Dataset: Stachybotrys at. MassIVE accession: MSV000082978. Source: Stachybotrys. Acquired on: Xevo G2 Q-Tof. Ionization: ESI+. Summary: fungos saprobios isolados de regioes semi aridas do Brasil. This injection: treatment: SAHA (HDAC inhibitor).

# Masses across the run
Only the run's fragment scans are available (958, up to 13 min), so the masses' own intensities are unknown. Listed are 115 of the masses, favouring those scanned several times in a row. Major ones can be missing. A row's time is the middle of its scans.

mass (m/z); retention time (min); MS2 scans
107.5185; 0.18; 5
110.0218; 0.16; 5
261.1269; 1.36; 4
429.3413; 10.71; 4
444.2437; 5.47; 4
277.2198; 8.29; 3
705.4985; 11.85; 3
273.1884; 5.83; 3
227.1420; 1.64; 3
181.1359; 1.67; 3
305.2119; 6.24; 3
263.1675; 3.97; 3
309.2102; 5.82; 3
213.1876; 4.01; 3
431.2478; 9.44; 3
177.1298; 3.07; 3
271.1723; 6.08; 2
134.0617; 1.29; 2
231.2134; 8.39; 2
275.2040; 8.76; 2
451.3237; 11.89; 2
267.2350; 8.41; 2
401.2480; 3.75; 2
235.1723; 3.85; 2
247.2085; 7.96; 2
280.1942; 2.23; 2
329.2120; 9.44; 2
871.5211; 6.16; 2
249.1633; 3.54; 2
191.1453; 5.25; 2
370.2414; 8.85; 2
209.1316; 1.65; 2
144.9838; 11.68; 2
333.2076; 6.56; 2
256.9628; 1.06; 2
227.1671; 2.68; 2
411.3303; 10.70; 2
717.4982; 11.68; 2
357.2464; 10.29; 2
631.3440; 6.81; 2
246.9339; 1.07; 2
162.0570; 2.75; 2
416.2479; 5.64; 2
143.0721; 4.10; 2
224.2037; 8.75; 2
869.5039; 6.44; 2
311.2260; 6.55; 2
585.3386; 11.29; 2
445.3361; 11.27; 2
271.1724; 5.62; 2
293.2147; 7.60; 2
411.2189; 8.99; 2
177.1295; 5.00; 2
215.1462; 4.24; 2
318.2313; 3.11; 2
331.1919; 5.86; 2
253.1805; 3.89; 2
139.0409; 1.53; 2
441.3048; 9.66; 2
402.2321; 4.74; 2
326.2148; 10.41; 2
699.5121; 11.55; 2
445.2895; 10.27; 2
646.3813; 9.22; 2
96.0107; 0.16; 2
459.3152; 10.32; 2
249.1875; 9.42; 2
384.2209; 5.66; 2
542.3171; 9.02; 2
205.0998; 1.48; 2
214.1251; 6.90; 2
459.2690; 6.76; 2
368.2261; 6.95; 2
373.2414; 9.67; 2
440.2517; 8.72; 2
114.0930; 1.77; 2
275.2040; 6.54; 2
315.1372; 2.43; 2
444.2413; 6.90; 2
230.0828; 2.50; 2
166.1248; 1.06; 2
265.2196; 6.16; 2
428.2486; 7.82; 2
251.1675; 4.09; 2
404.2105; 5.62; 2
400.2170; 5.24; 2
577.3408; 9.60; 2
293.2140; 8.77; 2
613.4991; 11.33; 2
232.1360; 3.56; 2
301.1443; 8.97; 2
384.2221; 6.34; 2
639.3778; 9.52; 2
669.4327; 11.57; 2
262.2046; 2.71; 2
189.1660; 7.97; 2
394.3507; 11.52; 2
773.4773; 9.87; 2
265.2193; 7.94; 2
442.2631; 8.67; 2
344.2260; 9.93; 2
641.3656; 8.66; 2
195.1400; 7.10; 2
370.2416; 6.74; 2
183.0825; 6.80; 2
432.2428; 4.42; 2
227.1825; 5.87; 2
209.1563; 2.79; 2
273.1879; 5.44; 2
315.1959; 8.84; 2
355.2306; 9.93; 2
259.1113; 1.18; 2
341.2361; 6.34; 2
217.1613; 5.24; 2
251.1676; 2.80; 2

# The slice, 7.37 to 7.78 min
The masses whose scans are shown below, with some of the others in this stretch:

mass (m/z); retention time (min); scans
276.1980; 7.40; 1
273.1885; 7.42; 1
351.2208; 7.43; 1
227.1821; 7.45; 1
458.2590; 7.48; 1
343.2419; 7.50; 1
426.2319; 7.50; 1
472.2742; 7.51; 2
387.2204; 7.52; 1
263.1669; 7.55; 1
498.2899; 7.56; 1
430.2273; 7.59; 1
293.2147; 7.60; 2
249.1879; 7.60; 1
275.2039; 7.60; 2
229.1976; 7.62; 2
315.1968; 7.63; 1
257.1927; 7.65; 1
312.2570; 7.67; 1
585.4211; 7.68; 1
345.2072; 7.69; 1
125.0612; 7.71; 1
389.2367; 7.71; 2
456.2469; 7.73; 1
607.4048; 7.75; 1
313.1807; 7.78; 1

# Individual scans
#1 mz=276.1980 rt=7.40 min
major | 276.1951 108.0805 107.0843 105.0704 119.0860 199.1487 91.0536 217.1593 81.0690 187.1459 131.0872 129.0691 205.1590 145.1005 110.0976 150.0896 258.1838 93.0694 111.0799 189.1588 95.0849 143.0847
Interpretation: The ion is C17H26NO2+.
Peaks:
m/z 276.1951 precursor
m/z 258.1838 C17H24NO+ loss of H2O
m/z 217.1593 C15H21O+ loss of C2H5NO
m/z 205.1590 C14H21O+ loss of C3H5NO
m/z 199.1487 C15H19+ loss of C2H7NO2
m/z 145.1005 C11H13+
m/z 143.0847 C11H11+
m/z 129.0691 C10H9+
m/z 119.0860 C9H11+
m/z 111.0799 C7H11O+
m/z 108.0805 C7H10N+
m/z 107.0843 C8H11+
m/z 105.0704 C8H9+
m/z 95.0849 C7H11+
m/z 93.0694 C7H9+
m/z 91.0536 C7H7+
m/z 81.0690 C6H9+

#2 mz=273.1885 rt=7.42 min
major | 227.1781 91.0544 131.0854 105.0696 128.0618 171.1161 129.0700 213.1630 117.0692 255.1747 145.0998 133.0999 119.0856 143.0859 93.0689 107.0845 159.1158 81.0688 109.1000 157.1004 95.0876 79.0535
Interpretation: The ion is C18H25O2+.
Peaks:
m/z 255.1747 C18H23O+ loss of H2O
m/z 227.1781 C17H23+ loss of CH2O2
m/z 213.1630 C16H21+ loss of C2H4O2
m/z 171.1161 C13H15+
m/z 159.1158 C12H15+
m/z 157.1004 C12H13+
m/z 145.0998 C11H13+
m/z 143.0859 C11H11+
m/z 131.0854 C10H11+
m/z 129.0700 C10H9+
m/z 128.0618 C10H8+•
m/z 119.0856 C9H11+
m/z 117.0692 C9H9+
m/z 109.1000 C8H13+
m/z 107.0845 C8H11+
m/z 105.0696 C8H9+
m/z 93.0689 C7H9+
m/z 91.0544 C7H7+
m/z 81.0688 C6H9+
m/z 79.0535 C6H7+

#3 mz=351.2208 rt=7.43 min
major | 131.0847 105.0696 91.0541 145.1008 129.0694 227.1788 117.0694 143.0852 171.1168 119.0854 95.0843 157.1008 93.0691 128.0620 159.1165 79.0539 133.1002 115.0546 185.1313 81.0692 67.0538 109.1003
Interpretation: The ion is C20H31O5+.
Peaks:
m/z 227.1788 C17H23+
m/z 185.1313 C14H17+
m/z 171.1168 C13H15+
m/z 159.1165 C12H15+
m/z 157.1008 C12H13+
m/z 145.1008 C11H13+
m/z 143.0852 C11H11+
m/z 131.0847 C10H11+
m/z 129.0694 C10H9+
m/z 128.0620 C10H8+•
m/z 119.0854 C9H11+
m/z 117.0694 C9H9+
m/z 115.0546 C9H7+
m/z 109.1003 C8H13+
m/z 105.0696 C8H9+
m/z 95.0843 C7H11+
m/z 93.0691 C7H9+
m/z 91.0541 C7H7+
m/z 81.0692 C6H9+
m/z 79.0539 C6H7+
m/z 67.0538 C5H7+

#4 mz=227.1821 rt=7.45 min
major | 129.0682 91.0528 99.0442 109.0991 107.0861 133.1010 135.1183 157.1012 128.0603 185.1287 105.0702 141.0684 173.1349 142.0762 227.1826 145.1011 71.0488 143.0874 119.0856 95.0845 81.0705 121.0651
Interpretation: Tentative composition C17H23+. This spectrum alone may not be enough to confirm it. Much of the strong signal is not assigned to this ion.

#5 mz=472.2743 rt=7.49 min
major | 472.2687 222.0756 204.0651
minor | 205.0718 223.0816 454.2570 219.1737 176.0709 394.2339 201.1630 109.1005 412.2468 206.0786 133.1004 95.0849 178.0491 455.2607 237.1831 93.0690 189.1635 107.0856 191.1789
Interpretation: Ion C27H38NO6+, likely [M+H]+ of C27H37NO6; structure open.
Peaks:
m/z 472.2687 precursor
m/z 454.2570 C27H36NO5+ loss of H2O
m/z 412.2468 C25H34NO4+ loss of C2H4O2
m/z 237.1831 C15H25O2+
m/z 222.0756 C11H12NO4+
m/z 219.1737 C15H23O+
m/z 205.0718 C11H11NO3+•
m/z 204.0651 C11H10NO3+
m/z 201.1630 C15H21+
m/z 191.1789 C14H23+
m/z 189.1635 C14H21+
m/z 178.0491 C9H8NO3+
m/z 176.0709 C10H10NO2+
m/z 109.1005 C8H13+
m/z 107.0856 C8H11+
m/z 95.0849 C7H11+
m/z 93.0690 C7H9+

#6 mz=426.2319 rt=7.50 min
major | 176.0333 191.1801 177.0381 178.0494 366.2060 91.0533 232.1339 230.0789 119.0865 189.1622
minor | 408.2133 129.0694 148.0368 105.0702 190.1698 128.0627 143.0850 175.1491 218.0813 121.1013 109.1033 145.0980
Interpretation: The ion is C25H32NO5+.
Possible structures for C25H33NO6 [M+H-H2O]+ (probability):
Chartarlactam K, CC(=O)OC1C(O)CC2(C)C(CCC(C)C23Cc2c(O)cc4c(c2O3)CNC4=O)C1(C)C 0.16
CC(=O)OC1CCC23Oc4c(c(O)cc5c4C(O)NC5=O)CC2(C)C(C)CCC3C1(C)C 0.13
Stachyin A, CC(=O)OC1CC2(C)C(CCC(C)C23Cc2c(O)cc4c(c2O3)CNC4=O)C(C)(C)C1O 0.05
other 0.66
Peaks:
m/z 408.2133 C25H30NO4+ loss of H2O
m/z 366.2060 C23H28NO3+ loss of C2H4O2
m/z 232.1339 C14H18NO2+
m/z 218.0813 C12H12NO3+
m/z 191.1801 C14H23+
m/z 189.1622 C14H21+
m/z 178.0494 C9H8NO3+
m/z 176.0333 C9H6NO3+
m/z 143.0850 C11H11+
m/z 129.0694 C10H9+
m/z 105.0702 C8H9+
m/z 91.0533 C7H7+

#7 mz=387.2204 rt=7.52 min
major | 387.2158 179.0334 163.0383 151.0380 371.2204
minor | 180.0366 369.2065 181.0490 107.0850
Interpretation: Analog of LL-Z1272.Episilon (CC(=CCc1c(O)cc(C)c(C=O)c1O)CCC1(C)C(C)CCC(=O)C1C); mass difference +13.9793, +O -H2. Ion C23H31O5+, neutral C23H30O5. The scaffold is a hypothesis.
Peaks:
m/z 387.2158 precursor
m/z 369.2065 C23H29O4+ loss of H2O
m/z 181.0490 C9H9O4+
m/z 179.0334 C9H7O4+
m/z 163.0383 C9H7O3+
m/z 151.0380 C8H7O3+
m/z 107.0850 C8H11+

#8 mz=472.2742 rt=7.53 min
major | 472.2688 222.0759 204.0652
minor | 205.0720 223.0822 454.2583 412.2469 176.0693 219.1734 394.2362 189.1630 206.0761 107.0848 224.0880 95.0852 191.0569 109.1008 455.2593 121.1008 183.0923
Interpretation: Ion C27H38NO6+, likely [M+H]+ of C27H37NO6; structure open.
Peaks:
m/z 472.2688 precursor
m/z 454.2583 C27H36NO5+ loss of H2O
m/z 412.2469 C25H34NO4+ loss of C2H4O2
m/z 394.2362 C25H32NO3+ loss of C2H6O3
m/z 223.0822 C11H13NO4+•
m/z 222.0759 C11H12NO4+
m/z 219.1734 C15H23O+
m/z 205.0720 C11H11NO3+•
m/z 204.0652 C11H10NO3+
m/z 189.1630 C14H21+
m/z 176.0693 C10H10NO2+
m/z 109.1008 C8H13+
m/z 107.0848 C8H11+
m/z 95.0852 C7H11+

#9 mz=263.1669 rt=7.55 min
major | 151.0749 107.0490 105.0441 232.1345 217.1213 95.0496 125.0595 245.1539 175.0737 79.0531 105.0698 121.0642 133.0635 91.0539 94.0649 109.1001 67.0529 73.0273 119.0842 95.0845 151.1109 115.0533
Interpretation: Ion C16H23O3+, likely [M+H]+ of C16H22O3; structure open.
Peaks:
m/z 245.1539 C16H21O2+ loss of H2O
m/z 217.1213 C14H17O2+ loss of C2H6O
m/z 151.1109 C10H15O+
m/z 151.0749 C9H11O2+
m/z 133.0635 C9H9O+
m/z 125.0595 C7H9O2+
m/z 121.0642 C8H9O+
m/z 119.0842 C9H11+
m/z 115.0533 C9H7+
m/z 109.1001 C8H13+
m/z 107.0490 C7H7O+
m/z 105.0698 C8H9+
m/z 95.0845 C7H11+
m/z 95.0496 C6H7O+
m/z 91.0539 C7H7+
m/z 79.0531 C6H7+
m/z 73.0273 C3H5O2+

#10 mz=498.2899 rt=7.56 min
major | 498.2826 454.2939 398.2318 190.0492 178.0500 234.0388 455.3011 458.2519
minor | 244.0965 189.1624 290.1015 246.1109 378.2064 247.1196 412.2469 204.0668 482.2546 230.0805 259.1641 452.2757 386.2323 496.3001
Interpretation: The ion is C29H40NO6+.
Peaks:
m/z 498.2826 precursor
m/z 482.2546 C28H36NO6+ loss of CH4
m/z 458.2519 C26H36NO6+ loss of C3H4
m/z 454.2939 C28H40NO4+ loss of CO2
m/z 452.2757 C28H38NO4+ loss of CH2O2
m/z 412.2469 C25H34NO4+ loss of C4H6O2
m/z 398.2318 C24H32NO4+
m/z 386.2323 C23H32NO4+
m/z 378.2064 C24H28NO3+
m/z 290.1015 C15H16NO5+
m/z 247.1196 C14H17NO3+•
m/z 246.1109 C14H16NO3+
m/z 244.0965 C14H14NO3+
m/z 234.0388 C11H8NO5+
m/z 230.0805 C13H12NO3+
m/z 190.0492 C10H8NO3+
m/z 189.1624 C14H21+
m/z 178.0500 C9H8NO3+

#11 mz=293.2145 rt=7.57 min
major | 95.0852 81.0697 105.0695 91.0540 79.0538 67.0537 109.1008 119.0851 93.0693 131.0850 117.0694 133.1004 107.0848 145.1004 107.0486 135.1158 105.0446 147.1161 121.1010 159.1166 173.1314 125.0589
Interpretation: Ion C18H29O3+, likely [M+H]+ of C18H28O3; structure open.
Peaks:
m/z 173.1314 C13H17+
m/z 159.1166 C12H15+
m/z 147.1161 C11H15+
m/z 145.1004 C11H13+
m/z 135.1158 C10H15+
m/z 131.0850 C10H11+
m/z 125.0589 C7H9O2+
m/z 119.0851 C9H11+
m/z 117.0694 C9H9+
m/z 109.1008 C8H13+
m/z 107.0848 C8H11+
m/z 107.0486 C7H7O+
m/z 105.0695 C8H9+
m/z 95.0852 C7H11+
m/z 93.0693 C7H9+
m/z 91.0540 C7H7+
m/z 81.0697 C6H9+
m/z 79.0538 C6H7+
m/z 67.0537 C5H7+

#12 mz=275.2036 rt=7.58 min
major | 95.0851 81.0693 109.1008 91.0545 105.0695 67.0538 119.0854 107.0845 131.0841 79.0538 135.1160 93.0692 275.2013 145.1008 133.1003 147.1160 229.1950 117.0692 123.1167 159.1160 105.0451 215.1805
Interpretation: Elutes with scan 11, and together they fit one molecule, C18H28O3, as [M+H]+ there and [M+H-H2O]+ here. So this ion is probably C18H27O2+.
Peaks:
m/z 275.2013 precursor
m/z 229.1950 C17H25+ loss of CH2O2
m/z 159.1160 C12H15+
m/z 147.1160 C11H15+
m/z 145.1008 C11H13+
m/z 135.1160 C10H15+
m/z 123.1167 C9H15+
m/z 119.0854 C9H11+
m/z 117.0692 C9H9+
m/z 109.1008 C8H13+
m/z 107.0845 C8H11+
m/z 105.0695 C8H9+
m/z 95.0851 C7H11+
m/z 93.0692 C7H9+
m/z 91.0545 C7H7+
m/z 81.0693 C6H9+
m/z 79.0538 C6H7+
m/z 67.0538 C5H7+

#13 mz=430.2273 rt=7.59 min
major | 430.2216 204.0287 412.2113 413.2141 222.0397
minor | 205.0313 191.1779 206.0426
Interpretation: Ion C24H32NO6+, likely [M+H]+ of C24H31NO6; structure open.
Peaks:
m/z 430.2216 precursor
m/z 412.2113 C24H30NO5+ loss of H2O
m/z 222.0397 C10H8NO5+
m/z 204.0287 C10H6NO4+
m/z 191.1779 C14H23+

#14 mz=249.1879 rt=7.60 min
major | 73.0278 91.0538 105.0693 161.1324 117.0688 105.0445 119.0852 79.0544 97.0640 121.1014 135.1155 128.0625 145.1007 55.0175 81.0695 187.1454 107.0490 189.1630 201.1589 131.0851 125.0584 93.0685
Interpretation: Tentatively the lipid FA 14:4 ethyl ester (C16H24O2, [M+H]+).
Peaks:
m/z 189.1630 C14H21+ loss of C2H4O2
m/z 161.1324 C12H17+ loss of C4H8O2
m/z 145.1007 C11H13+
m/z 135.1155 C10H15+
m/z 131.0851 C10H11+
m/z 128.0625 C10H8+•
m/z 125.0584 C7H9O2+
m/z 119.0852 C9H11+
m/z 117.0688 C9H9+
m/z 107.0490 C7H7O+
m/z 105.0693 C8H9+
m/z 97.0640 C6H9O+
m/z 91.0538 C7H7+
m/z 81.0695 C6H9+
m/z 79.0544 C6H7+
m/z 73.0278 C3H5O2+
m/z 55.0175 C3H3O+

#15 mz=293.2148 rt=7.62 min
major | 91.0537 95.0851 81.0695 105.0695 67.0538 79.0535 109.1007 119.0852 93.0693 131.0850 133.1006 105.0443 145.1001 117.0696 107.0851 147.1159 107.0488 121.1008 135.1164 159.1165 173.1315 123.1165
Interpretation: Ion C18H29O3+, likely [M+H]+ of C18H28O3; structure open.
Peaks:
m/z 173.1315 C13H17+
m/z 159.1165 C12H15+
m/z 147.1159 C11H15+
m/z 145.1001 C11H13+
m/z 135.1164 C10H15+
m/z 131.0850 C10H11+
m/z 123.1165 C9H15+
m/z 119.0852 C9H11+
m/z 117.0696 C9H9+
m/z 109.1007 C8H13+
m/z 107.0851 C8H11+
m/z 107.0488 C7H7O+
m/z 105.0695 C8H9+
m/z 95.0851 C7H11+
m/z 93.0693 C7H9+
m/z 91.0537 C7H7+
m/z 81.0695 C6H9+
m/z 79.0535 C6H7+
m/z 67.0538 C5H7+

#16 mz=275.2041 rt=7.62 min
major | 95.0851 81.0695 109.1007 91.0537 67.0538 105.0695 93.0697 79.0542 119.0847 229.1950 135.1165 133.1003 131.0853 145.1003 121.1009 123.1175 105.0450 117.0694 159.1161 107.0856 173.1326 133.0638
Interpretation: Elutes with scan 11, and together they fit one molecule, C18H28O3, as [M+H]+ there and [M+H-H2O]+ here. That would make the ion C18H27O2+.
Peaks:
m/z 229.1950 C17H25+ loss of CH2O2
m/z 173.1326 C13H17+
m/z 159.1161 C12H15+
m/z 145.1003 C11H13+
m/z 135.1165 C10H15+
m/z 133.0638 C9H9O+
m/z 131.0853 C10H11+
m/z 123.1175 C9H15+
m/z 119.0847 C9H11+
m/z 117.0694 C9H9+
m/z 109.1007 C8H13+
m/z 107.0856 C8H11+
m/z 105.0695 C8H9+
m/z 95.0851 C7H11+
m/z 93.0697 C7H9+
m/z 91.0537 C7H7+
m/z 81.0695 C6H9+
m/z 79.0542 C6H7+
m/z 67.0538 C5H7+

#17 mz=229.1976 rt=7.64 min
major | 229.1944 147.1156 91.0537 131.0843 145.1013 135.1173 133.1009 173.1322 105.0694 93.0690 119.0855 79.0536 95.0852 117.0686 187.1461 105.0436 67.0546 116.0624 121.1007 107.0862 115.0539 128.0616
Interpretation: The ion is C17H25+.
Peaks:
m/z 229.1944 precursor
m/z 173.1322 C13H17+ loss of C4H8
m/z 147.1156 C11H15+ loss of C6H10
m/z 145.1013 C11H13+ loss of C6H12
m/z 135.1173 C10H15+ loss of C7H10
m/z 131.0843 C10H11+ loss of C7H14
m/z 119.0855 C9H11+
m/z 117.0686 C9H9+
m/z 116.0624 C9H8+•
m/z 115.0539 C9H7+
m/z 107.0862 C8H11+
m/z 105.0694 C8H9+
m/z 95.0852 C7H11+
m/z 93.0690 C7H9+
m/z 91.0537 C7H7+
m/z 79.0536 C6H7+
m/z 67.0546 C5H7+

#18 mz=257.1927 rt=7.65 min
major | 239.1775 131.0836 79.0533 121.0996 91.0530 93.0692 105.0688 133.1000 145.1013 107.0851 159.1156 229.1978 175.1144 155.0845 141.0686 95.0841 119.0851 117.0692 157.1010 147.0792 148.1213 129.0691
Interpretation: The ion is C18H25O+.
Peaks:
m/z 239.1775 C18H23+ loss of H2O
m/z 159.1156 C12H15+ loss of C6H10O
m/z 157.1010 C12H13+
m/z 155.0845 C12H11+
m/z 147.0792 C10H11O+
m/z 145.1013 C11H13+
m/z 141.0686 C11H9+
m/z 129.0691 C10H9+
m/z 119.0851 C9H11+
m/z 117.0692 C9H9+
m/z 107.0851 C8H11+
m/z 105.0688 C8H9+
m/z 93.0692 C7H9+
m/z 91.0530 C7H7+
m/z 79.0533 C6H7+

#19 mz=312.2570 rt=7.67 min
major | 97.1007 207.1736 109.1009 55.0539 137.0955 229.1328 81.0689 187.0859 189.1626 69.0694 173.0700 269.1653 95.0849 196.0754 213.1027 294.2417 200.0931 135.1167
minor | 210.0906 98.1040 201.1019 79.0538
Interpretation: The ion is C18H34NO3+.
Peaks:
m/z 294.2417 C18H32NO2+ loss of H2O
m/z 207.1736 C14H23O+
m/z 137.0955 C9H13O+
m/z 135.1167 C10H15+
m/z 109.1009 C8H13+
m/z 97.1007 C7H13+
m/z 95.0849 C7H11+
m/z 81.0689 C6H9+
m/z 79.0538 C6H7+
m/z 69.0694 C5H9+
m/z 55.0539 C4H7+

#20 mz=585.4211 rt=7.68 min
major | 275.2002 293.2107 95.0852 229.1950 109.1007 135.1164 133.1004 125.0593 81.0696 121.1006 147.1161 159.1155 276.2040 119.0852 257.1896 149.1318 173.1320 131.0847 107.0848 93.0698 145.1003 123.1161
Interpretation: The ion is C36H57O6+.
Peaks:
m/z 293.2107 C18H29O3+
m/z 275.2002 C18H27O2+
m/z 257.1896 C18H25O+
m/z 229.1950 C17H25+
m/z 173.1320 C13H17+
m/z 159.1155 C12H15+
m/z 149.1318 C11H17+
m/z 147.1161 C11H15+
m/z 145.1003 C11H13+
m/z 135.1164 C10H15+
m/z 131.0847 C10H11+
m/z 125.0593 C7H9O2+
m/z 123.1161 C9H15+
m/z 119.0852 C9H11+
m/z 109.1007 C8H13+
m/z 107.0848 C8H11+
m/z 95.0852 C7H11+
m/z 93.0698 C7H9+
m/z 81.0696 C6H9+

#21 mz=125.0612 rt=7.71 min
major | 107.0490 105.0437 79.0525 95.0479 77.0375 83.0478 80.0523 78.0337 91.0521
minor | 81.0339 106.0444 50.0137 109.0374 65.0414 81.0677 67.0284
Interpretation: Ion C7H9O2+, likely [M+H]+ of C7H8O2; structure open.

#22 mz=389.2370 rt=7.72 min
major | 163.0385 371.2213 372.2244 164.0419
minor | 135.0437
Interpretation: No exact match. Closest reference: Ustusoic acid A, CC=CC=CC=CC(=O)OC1C=C(CO)C(O)(C(=O)O)C2(C)CCCC(C)(C)C12 ([M+H]+ 405.2272), shifted by -15.9949 (-O). Formula C23H32O5, [M+H]+. Likely change: one oxygen fewer (a deoxy form).
Peaks:
m/z 163.0385 C9H7O3+
m/z 135.0437 C8H7O2+

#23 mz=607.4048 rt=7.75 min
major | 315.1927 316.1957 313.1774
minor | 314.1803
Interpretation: Tentative composition C36H56NaO6+.

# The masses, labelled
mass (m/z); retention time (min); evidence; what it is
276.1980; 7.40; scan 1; C17H26NO2+
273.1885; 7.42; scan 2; C18H25O2+
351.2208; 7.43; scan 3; C20H31O5+
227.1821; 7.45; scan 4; tentatively C17H23+ (the spectrum may be mixed)
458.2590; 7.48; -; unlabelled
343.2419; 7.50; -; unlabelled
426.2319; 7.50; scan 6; C25H32NO5+
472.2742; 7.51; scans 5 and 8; probably C27H37NO6 [M+H]+
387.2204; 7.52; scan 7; C23H31O5+
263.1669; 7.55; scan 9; probably C16H22O3 [M+H]+
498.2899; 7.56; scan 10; C29H40NO6+
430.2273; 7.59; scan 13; probably C24H31NO6 [M+H]+
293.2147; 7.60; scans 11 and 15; probably C18H28O3 [M+H]+
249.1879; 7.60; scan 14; tentatively FA 14:4 ethyl ester, C16H24O2 [M+H]+
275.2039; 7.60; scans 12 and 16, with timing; probably [M+H-H2O]+ of the molecule that gives 293.2147 (C18H28O3)
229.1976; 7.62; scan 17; C17H25+
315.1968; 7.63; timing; probably [M+Na]+ of the molecule that gives 293.2147 (C18H28O3)
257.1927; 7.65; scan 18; C18H25O+
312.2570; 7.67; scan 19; C18H34NO3+
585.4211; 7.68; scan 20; C36H57O6+
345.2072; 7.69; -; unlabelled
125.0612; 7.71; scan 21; probably C7H8O2 [M+H]+
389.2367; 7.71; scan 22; probably C23H32O5 [M+H]+
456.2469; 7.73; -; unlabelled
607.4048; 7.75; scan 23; tentatively C36H56NaO6+
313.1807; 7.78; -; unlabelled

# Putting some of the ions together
- At 7.60 min, 3 masses probably come from one molecule, C18H28O3: 293.2147 [M+H]+, 315.1968 [M+Na]+ and 275.2039 [M+H-H2O]+.